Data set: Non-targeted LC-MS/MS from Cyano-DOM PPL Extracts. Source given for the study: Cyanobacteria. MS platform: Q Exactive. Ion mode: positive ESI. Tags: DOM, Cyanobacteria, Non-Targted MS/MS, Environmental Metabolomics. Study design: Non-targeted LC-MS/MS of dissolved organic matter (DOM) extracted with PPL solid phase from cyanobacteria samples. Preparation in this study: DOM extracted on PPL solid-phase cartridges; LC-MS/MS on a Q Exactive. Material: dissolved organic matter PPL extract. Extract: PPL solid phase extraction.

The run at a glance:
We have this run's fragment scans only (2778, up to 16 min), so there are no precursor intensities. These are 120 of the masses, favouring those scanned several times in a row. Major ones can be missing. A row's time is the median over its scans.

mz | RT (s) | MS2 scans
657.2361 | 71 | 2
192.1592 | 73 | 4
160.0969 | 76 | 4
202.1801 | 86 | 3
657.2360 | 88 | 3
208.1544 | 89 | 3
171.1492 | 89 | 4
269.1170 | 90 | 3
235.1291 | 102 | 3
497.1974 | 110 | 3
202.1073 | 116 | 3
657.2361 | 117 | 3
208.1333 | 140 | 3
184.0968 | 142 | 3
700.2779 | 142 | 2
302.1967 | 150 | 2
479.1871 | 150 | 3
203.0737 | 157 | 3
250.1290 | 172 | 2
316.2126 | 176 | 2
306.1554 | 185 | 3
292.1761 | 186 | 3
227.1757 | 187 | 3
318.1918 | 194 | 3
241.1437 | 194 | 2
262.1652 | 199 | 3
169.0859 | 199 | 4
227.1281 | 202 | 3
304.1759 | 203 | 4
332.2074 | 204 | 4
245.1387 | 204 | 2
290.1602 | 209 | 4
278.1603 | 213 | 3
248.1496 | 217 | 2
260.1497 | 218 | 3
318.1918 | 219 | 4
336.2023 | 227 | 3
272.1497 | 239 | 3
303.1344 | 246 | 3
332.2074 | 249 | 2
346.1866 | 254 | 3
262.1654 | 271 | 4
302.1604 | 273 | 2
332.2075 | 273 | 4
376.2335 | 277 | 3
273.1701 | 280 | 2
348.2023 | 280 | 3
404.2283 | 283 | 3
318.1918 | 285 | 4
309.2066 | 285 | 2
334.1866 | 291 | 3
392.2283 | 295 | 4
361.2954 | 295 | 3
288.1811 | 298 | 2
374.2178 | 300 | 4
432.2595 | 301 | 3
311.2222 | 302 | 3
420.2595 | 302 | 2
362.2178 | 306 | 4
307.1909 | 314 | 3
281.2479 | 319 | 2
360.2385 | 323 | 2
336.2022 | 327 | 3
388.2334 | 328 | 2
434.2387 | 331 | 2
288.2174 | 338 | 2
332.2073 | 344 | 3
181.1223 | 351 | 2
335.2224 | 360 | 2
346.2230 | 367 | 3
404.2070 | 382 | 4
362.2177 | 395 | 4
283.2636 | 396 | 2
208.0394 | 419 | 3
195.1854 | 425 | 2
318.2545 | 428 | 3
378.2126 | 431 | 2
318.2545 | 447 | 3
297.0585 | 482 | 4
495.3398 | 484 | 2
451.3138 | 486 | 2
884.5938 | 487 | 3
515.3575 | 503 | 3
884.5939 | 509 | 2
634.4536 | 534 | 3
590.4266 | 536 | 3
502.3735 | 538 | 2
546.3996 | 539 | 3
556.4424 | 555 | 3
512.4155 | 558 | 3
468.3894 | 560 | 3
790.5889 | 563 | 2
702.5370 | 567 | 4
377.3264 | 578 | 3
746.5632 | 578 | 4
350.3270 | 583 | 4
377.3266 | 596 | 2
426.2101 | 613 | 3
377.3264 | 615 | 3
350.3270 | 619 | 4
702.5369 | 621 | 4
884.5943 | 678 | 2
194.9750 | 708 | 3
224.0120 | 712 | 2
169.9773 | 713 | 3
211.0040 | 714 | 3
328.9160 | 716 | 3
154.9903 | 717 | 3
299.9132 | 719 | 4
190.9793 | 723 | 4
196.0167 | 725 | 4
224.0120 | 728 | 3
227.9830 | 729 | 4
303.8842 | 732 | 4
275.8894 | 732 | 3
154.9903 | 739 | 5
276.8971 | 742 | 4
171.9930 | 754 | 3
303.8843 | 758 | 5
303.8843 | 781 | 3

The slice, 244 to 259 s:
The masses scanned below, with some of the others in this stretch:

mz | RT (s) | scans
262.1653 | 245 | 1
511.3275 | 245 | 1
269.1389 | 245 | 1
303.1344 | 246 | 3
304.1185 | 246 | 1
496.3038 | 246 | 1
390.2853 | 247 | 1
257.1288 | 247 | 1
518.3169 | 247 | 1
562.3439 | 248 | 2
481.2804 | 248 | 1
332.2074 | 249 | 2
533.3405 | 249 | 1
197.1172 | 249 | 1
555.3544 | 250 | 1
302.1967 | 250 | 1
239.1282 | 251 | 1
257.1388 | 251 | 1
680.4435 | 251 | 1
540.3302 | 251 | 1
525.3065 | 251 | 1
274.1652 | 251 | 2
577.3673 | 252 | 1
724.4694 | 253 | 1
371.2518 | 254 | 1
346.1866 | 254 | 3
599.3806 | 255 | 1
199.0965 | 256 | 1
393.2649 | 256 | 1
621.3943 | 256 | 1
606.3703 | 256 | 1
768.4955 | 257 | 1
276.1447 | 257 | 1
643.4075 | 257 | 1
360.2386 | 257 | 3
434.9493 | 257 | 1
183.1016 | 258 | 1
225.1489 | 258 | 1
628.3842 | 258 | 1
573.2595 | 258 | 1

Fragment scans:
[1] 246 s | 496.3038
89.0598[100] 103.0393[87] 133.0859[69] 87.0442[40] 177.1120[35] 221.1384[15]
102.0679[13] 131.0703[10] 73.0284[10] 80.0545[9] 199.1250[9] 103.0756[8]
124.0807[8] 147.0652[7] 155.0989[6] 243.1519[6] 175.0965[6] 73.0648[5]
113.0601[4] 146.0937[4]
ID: Formula candidates: C23H47NO8P+ 0.73. If right, neutral C23H46NO8P, [M+H]+. Assuming C23H47NO8P+: fragment formulas: 221.1384 C10H21O5+, 177.1120 C8H17O4+, 175.0965 C8H15O4+, 147.0652 C6H11O4+, 133.0859 C6H13O3+, 131.0703 C6H11O3+, 113.0601 C6H9O2+, 103.0756 C5H11O2+, 103.0393 C4H7O3+, 89.0598 C4H9O2+, 87.0442 C4H7O2+, 73.0648 C4H9O+, 73.0284 C3H5O2+.

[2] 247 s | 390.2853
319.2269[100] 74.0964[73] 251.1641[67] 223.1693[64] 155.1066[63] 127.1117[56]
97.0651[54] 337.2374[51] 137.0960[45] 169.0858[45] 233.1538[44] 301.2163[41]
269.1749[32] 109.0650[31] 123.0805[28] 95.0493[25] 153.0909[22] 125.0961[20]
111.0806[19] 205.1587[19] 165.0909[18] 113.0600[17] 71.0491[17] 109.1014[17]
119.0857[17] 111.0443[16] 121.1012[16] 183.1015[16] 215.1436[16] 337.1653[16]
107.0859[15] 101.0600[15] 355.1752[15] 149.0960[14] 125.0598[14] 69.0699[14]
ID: Ion formula probably C20H40NO6+. This spectrum alone may not be enough to confirm it.
Assigned peaks:
- 337.2374: C20H33O4+ loss of 2 H2O + NH3
- 319.2269: C20H31O3+
- 301.2163: C20H29O2+
- 205.1587: C14H21O+
- 183.1015: C10H15O3+
- 169.0858: C9H13O3+
- 165.0909: C10H13O2+
- 155.1066: C9H15O2+
- 153.0909: C9H13O2+
- 149.0960: C10H13O+
- 137.0960: C9H13O+
- 127.1117: C8H15O+
- 125.0961: C8H13O+
- 125.0598: C7H9O2+
- 123.0805: C8H11O+
- 121.1012: C9H13+
- 119.0857: C9H11+
- 113.0600: C6H9O2+
- 111.0806: C7H11O+
- 111.0443: C6H7O2+
- 109.1014: C8H13+
- 109.0650: C7H9O+
- 107.0859: C8H11+
- 101.0600: C5H9O2+
- 97.0651: C6H9O+
- 95.0493: C6H7O+
- 71.0491: C4H7O+
- 69.0699: C5H9+

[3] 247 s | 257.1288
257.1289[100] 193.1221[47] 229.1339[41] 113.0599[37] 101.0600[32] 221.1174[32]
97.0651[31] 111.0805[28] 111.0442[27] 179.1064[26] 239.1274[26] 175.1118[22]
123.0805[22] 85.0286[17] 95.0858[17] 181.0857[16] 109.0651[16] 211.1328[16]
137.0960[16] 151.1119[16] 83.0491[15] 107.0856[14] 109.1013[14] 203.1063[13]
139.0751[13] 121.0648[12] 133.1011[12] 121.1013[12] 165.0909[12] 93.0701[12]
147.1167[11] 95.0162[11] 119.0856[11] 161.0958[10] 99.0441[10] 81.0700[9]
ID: Formula candidates: C15H17N2O2+ 0.48. Neutral losses: CO to 229.1339. Low-mass fragments fit 151.1119 C10H15O+, 147.1167 C11H15+, 133.1011 C10H13+, 123.0805 C8H11O+, 121.1013 C9H13+, 119.0856 C9H11+, 113.0599 C6H9O2+, 111.0805 C7H11O+, 111.0442 C6H7O2+, 109.1013 C8H13+, 109.0651 C7H9O+, 107.0856 C8H11+, 101.0600 C5H9O2+, 99.0441 C5H7O2+, 97.0651 C6H9O+, 95.0858 C7H11+, 93.0701 C7H9+, 85.0286 C4H5O2+, 81.0700 C6H9+.

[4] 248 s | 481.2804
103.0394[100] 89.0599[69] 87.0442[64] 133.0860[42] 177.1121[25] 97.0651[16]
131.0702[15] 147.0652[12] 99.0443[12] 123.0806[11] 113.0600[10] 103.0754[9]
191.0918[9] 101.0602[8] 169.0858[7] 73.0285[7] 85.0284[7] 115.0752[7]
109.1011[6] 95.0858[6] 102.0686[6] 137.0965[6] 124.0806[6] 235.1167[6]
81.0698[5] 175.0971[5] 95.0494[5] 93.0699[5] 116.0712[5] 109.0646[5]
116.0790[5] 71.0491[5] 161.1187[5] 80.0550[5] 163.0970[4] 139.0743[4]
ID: Formula candidates: C26H41O8+ 0.83. Assuming C26H41O8+: fragment formulas: 235.1167 C10H19O6+, 191.0918 C8H15O5+, 177.1121 C8H17O4+, 175.0971 C8H15O4+, 169.0858 C9H13O3+, 163.0970 C7H15O4+, 147.0652 C6H11O4+, 137.0965 C9H13O+, 133.0860 C6H13O3+, 131.0702 C6H11O3+, 123.0806 C8H11O+, 115.0752 C6H11O2+, 113.0600 C6H9O2+, 109.1011 C8H13+, 109.0646 C7H9O+, 103.0754 C5H11O2+, 103.0394 C4H7O3+, 101.0602 C5H9O2+, 99.0443 C5H7O2+, 97.0651 C6H9O+, 95.0858 C7H11+, 95.0494 C6H7O+, 93.0699 C7H9+, 89.0599 C4H9O2+, 87.0442 C4H7O2+, 85.0284 C4H5O2+, 81.0698 C6H9+, 73.0285 C3H5O2+, 71.0491 C4H7O+.

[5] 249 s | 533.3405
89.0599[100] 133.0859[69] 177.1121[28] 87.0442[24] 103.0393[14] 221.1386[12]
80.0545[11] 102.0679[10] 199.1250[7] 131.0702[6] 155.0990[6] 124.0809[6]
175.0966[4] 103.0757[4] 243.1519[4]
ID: Low-mass fragments fit 103.0393 C4H7O3+, 89.0599 C4H9O2+, 87.0442 C4H7O2+.

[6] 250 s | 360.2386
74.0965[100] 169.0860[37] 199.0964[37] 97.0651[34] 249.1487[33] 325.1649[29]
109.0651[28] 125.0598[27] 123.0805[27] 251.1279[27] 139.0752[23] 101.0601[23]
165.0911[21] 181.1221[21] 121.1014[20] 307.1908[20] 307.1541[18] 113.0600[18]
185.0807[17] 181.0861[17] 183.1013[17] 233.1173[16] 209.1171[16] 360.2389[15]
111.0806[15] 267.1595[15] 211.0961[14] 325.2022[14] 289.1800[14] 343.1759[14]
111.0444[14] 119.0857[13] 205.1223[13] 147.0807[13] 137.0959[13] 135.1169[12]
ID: Ion formula probably C18H34NO6+.
Assigned peaks:
- 360.2389: precursor
- 325.2022: C18H29O5+ loss of H2O + NH3
- 307.1908: C18H27O4+ loss of 2 H2O + NH3
- 289.1800: C18H25O3+
- 267.1595: C15H23O4+
- 249.1487: C15H21O3+
- 199.0964: C10H15O4+
- 185.0807: C9H13O4+
- 183.1013: C10H15O3+
- 181.1221: C11H17O2+
- 181.0861: C10H13O3+
- 169.0860: C9H13O3+
- 165.0911: C10H13O2+
- 147.0807: C10H11O+
- 139.0752: C8H11O2+
- 137.0959: C9H13O+
- 135.1169: C10H15+
- 125.0598: C7H9O2+
- 123.0805: C8H11O+
- 121.1014: C9H13+
- 119.0857: C9H11+
- 113.0600: C6H9O2+
- 111.0806: C7H11O+
- 111.0444: C6H7O2+
- 109.0651: C7H9O+
- 101.0601: C5H9O2+
- 97.0651: C6H9O+

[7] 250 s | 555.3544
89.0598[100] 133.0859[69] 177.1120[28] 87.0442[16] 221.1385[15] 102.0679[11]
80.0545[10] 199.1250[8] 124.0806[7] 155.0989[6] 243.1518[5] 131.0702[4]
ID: Low-mass fragments fit 89.0598 C4H9O2+, 87.0442 C4H7O2+.

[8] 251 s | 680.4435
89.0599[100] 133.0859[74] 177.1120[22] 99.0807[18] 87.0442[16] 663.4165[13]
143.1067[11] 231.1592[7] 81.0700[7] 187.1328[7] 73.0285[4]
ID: Tentatively OCCOCCOCCOCCOCCOCCOCCCCOCCOCCOCCOCCOCCOCCOCCO or a related isomer (C30H62O15, [M+NH4]+). Class: Organooxygen compounds.
Assigned peaks:
- 663.4165: C30H63O15+ loss of NH3
- 231.1592: C12H23O4+
- 187.1328: C10H19O3+
- 177.1120: C8H17O4+
- 143.1067: C8H15O2+
- 133.0859: C6H13O3+
- 99.0807: C6H11O+
- 89.0599: C4H9O2+
- 87.0442: C4H7O2+
- 81.0700: C6H9+
- 73.0285: C3H5O2+

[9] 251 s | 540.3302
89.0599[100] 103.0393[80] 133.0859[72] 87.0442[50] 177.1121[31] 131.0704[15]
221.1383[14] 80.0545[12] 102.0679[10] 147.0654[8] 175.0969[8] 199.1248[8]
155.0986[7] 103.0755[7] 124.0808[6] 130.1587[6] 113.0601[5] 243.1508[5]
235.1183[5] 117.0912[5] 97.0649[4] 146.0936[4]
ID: Formula candidates: C25H51NO9P+ 0.76. If right, neutral C25H50NO9P, [M+H]+. Assuming C25H51NO9P+: assigned product ions: 235.1183 C10H19O6+, 221.1383 C10H21O5+, 177.1121 C8H17O4+, 175.0969 C8H15O4+, 147.0654 C6H11O4+, 133.0859 C6H13O3+, 131.0704 C6H11O3+, 130.1587 C8H20N+, 117.0912 C6H13O2+, 113.0601 C6H9O2+, 103.0755 C5H11O2+, 103.0393 C4H7O3+, 97.0649 C6H9O+, 89.0599 C4H9O2+, 87.0442 C4H7O2+.

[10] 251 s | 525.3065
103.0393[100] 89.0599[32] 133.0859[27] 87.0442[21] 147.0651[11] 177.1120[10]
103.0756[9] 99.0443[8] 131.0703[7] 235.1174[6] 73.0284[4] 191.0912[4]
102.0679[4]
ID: Formula candidates: C28H45O9+ 0.80. Assuming C28H45O9+: assigned ions: 235.1174 C10H19O6+, 191.0912 C8H15O5+, 177.1120 C8H17O4+, 147.0651 C6H11O4+, 133.0859 C6H13O3+, 131.0703 C6H11O3+, 103.0756 C5H11O2+, 103.0393 C4H7O3+, 99.0443 C5H7O2+, 89.0599 C4H9O2+, 87.0442 C4H7O2+, 73.0284 C3H5O2+.

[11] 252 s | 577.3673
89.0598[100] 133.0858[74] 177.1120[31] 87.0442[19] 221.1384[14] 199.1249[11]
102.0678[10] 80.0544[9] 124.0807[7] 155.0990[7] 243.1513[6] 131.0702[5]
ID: Low-mass fragments fit 89.0598 C4H9O2+, 87.0442 C4H7O2+.

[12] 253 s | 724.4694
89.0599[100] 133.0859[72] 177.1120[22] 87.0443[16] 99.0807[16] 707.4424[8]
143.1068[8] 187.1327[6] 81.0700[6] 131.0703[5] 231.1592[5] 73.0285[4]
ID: Ion formula probably C32H70NO16+.
Assigned peaks:
- 707.4424: C32H67O16+ loss of NH3
- 231.1592: C12H23O4+
- 187.1327: C10H19O3+
- 177.1120: C8H17O4+
- 143.1068: C8H15O2+
- 133.0859: C6H13O3+
- 131.0703: C6H11O3+
- 99.0807: C6H11O+
- 89.0599: C4H9O2+
- 87.0443: C4H7O2+
- 81.0700: C6H9+
- 73.0285: C3H5O2+
Candidates for C32H66O16 [M+NH4]+, with the chance of each:
- 0.11 OCCOCCOCCOCCOCCOCCOCCOCCCCOCCOCCOCCOCCOCCOCCOCCO (in silico)
- 0.04 CCOCCOCCOCCOCCOCCOCCOCCOCCOCCOCCOCCOCCOCCOCCOCCO
- 0.85 other

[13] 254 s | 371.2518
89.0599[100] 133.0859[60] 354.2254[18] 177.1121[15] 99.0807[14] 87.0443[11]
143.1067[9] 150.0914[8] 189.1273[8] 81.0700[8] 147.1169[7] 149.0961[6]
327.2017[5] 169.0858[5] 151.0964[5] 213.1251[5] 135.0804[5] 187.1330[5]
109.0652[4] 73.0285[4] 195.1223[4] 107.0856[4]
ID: Neutral losses: NH3 to 354.2254. Low-mass fragments fit 150.0914 C9H12NO+, 147.1169 C11H15+, 99.0807 C6H11O+, 89.0599 C4H9O2+, 87.0443 C4H7O2+, 81.0700 C6H9+.

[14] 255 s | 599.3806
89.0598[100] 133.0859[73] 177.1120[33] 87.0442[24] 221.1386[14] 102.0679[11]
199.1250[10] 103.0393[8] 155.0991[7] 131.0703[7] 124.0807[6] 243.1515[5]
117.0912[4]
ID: Low-mass fragments fit 131.0703 C6H11O3+, 103.0393 C4H7O3+, 89.0598 C4H9O2+, 87.0442 C4H7O2+.

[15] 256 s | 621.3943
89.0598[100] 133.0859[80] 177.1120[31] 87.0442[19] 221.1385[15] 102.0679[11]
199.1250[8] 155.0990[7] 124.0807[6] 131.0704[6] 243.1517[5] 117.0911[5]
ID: Low-mass fragments fit 131.0704 C6H11O3+, 89.0598 C4H9O2+, 87.0442 C4H7O2+.

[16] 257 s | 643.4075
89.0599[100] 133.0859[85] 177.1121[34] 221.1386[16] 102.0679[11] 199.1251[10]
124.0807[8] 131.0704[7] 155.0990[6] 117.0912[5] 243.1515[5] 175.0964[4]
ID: Low-mass fragments fit 131.0704 C6H11O3+, 117.0912 C6H13O2+, 89.0599 C4H9O2+.

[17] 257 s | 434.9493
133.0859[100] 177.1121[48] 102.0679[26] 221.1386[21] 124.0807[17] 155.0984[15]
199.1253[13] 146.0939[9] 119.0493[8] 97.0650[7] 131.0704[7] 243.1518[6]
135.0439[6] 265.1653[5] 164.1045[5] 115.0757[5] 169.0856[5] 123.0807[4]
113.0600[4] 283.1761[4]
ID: Low-mass fragments fit 131.0704 C6H11O3+, 115.0757 C6H11O2+, 97.0650 C6H9O+.

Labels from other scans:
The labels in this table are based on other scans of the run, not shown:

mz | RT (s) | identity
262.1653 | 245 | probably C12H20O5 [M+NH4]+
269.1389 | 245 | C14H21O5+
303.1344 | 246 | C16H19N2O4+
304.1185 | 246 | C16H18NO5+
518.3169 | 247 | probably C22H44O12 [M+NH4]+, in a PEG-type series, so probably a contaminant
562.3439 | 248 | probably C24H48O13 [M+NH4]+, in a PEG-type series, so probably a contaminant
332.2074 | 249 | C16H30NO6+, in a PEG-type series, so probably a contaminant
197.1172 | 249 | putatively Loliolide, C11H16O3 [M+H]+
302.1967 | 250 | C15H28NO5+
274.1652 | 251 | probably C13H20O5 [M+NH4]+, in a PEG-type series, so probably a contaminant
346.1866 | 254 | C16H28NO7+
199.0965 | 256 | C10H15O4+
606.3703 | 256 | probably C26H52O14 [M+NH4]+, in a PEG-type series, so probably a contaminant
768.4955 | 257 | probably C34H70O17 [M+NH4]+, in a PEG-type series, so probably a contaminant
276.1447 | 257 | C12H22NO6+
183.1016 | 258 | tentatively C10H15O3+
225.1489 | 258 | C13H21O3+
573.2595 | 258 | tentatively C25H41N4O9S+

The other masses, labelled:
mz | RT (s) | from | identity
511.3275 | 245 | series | likely an ethoxylated polymer, in a series 44.026 Da apart in neutral mass
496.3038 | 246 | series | likely an ethoxylated polymer, in a series 44.026 Da apart in neutral mass
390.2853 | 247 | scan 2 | tentatively C20H40NO6+
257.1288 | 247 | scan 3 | not assigned
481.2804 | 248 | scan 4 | not assigned
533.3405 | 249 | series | likely an ethoxylated polymer, in a series 44.026 Da apart in neutral mass
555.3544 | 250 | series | likely an ethoxylated polymer, in a series 44.026 Da apart in neutral mass
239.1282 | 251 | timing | probably [M+H-H2O]+ of the molecule that gives 274.1652 (C13H20O5), in a PEG-type series, so probably a contaminant
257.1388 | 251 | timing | probably [M+H]+ of the molecule that gives 274.1652 (C13H20O5), in a PEG-type series, so probably a contaminant
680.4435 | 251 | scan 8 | tentatively OCCOCCOCCOCCOCCOCCOCCCCOCCOCCOCCOCCOCCOCCOCCO or an isomer, C30H62O15 [M+NH4]+, usually a lab contaminant
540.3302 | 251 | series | likely an ethoxylated polymer, in a series 44.026 Da apart in neutral mass
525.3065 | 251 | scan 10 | not assigned
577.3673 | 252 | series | likely an ethoxylated polymer, in a series 44.026 Da apart in neutral mass
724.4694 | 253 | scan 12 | tentatively C32H70NO16+, in a PEG-type series, so probably a contaminant
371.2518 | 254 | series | likely an ethoxylated polymer, in a series 44.026 Da apart in neutral mass
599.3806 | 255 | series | likely an ethoxylated polymer, in a series 44.026 Da apart in neutral mass
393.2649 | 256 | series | likely an ethoxylated polymer, in a series 44.026 Da apart in neutral mass
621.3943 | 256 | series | likely an ethoxylated polymer, in a series 44.026 Da apart in neutral mass
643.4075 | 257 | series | likely an ethoxylated polymer, in a series 44.026 Da apart in neutral mass
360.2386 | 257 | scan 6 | tentatively C18H34NO6+
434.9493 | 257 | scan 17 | not assigned
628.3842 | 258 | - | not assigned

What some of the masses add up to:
- At 251 s, 3 masses probably come from one molecule, C13H20O5, in a PEG-type series, so probably a contaminant: 274.1652 [M+NH4]+, 257.1388 [M+H]+ and 239.1282 [M+H-H2O]+.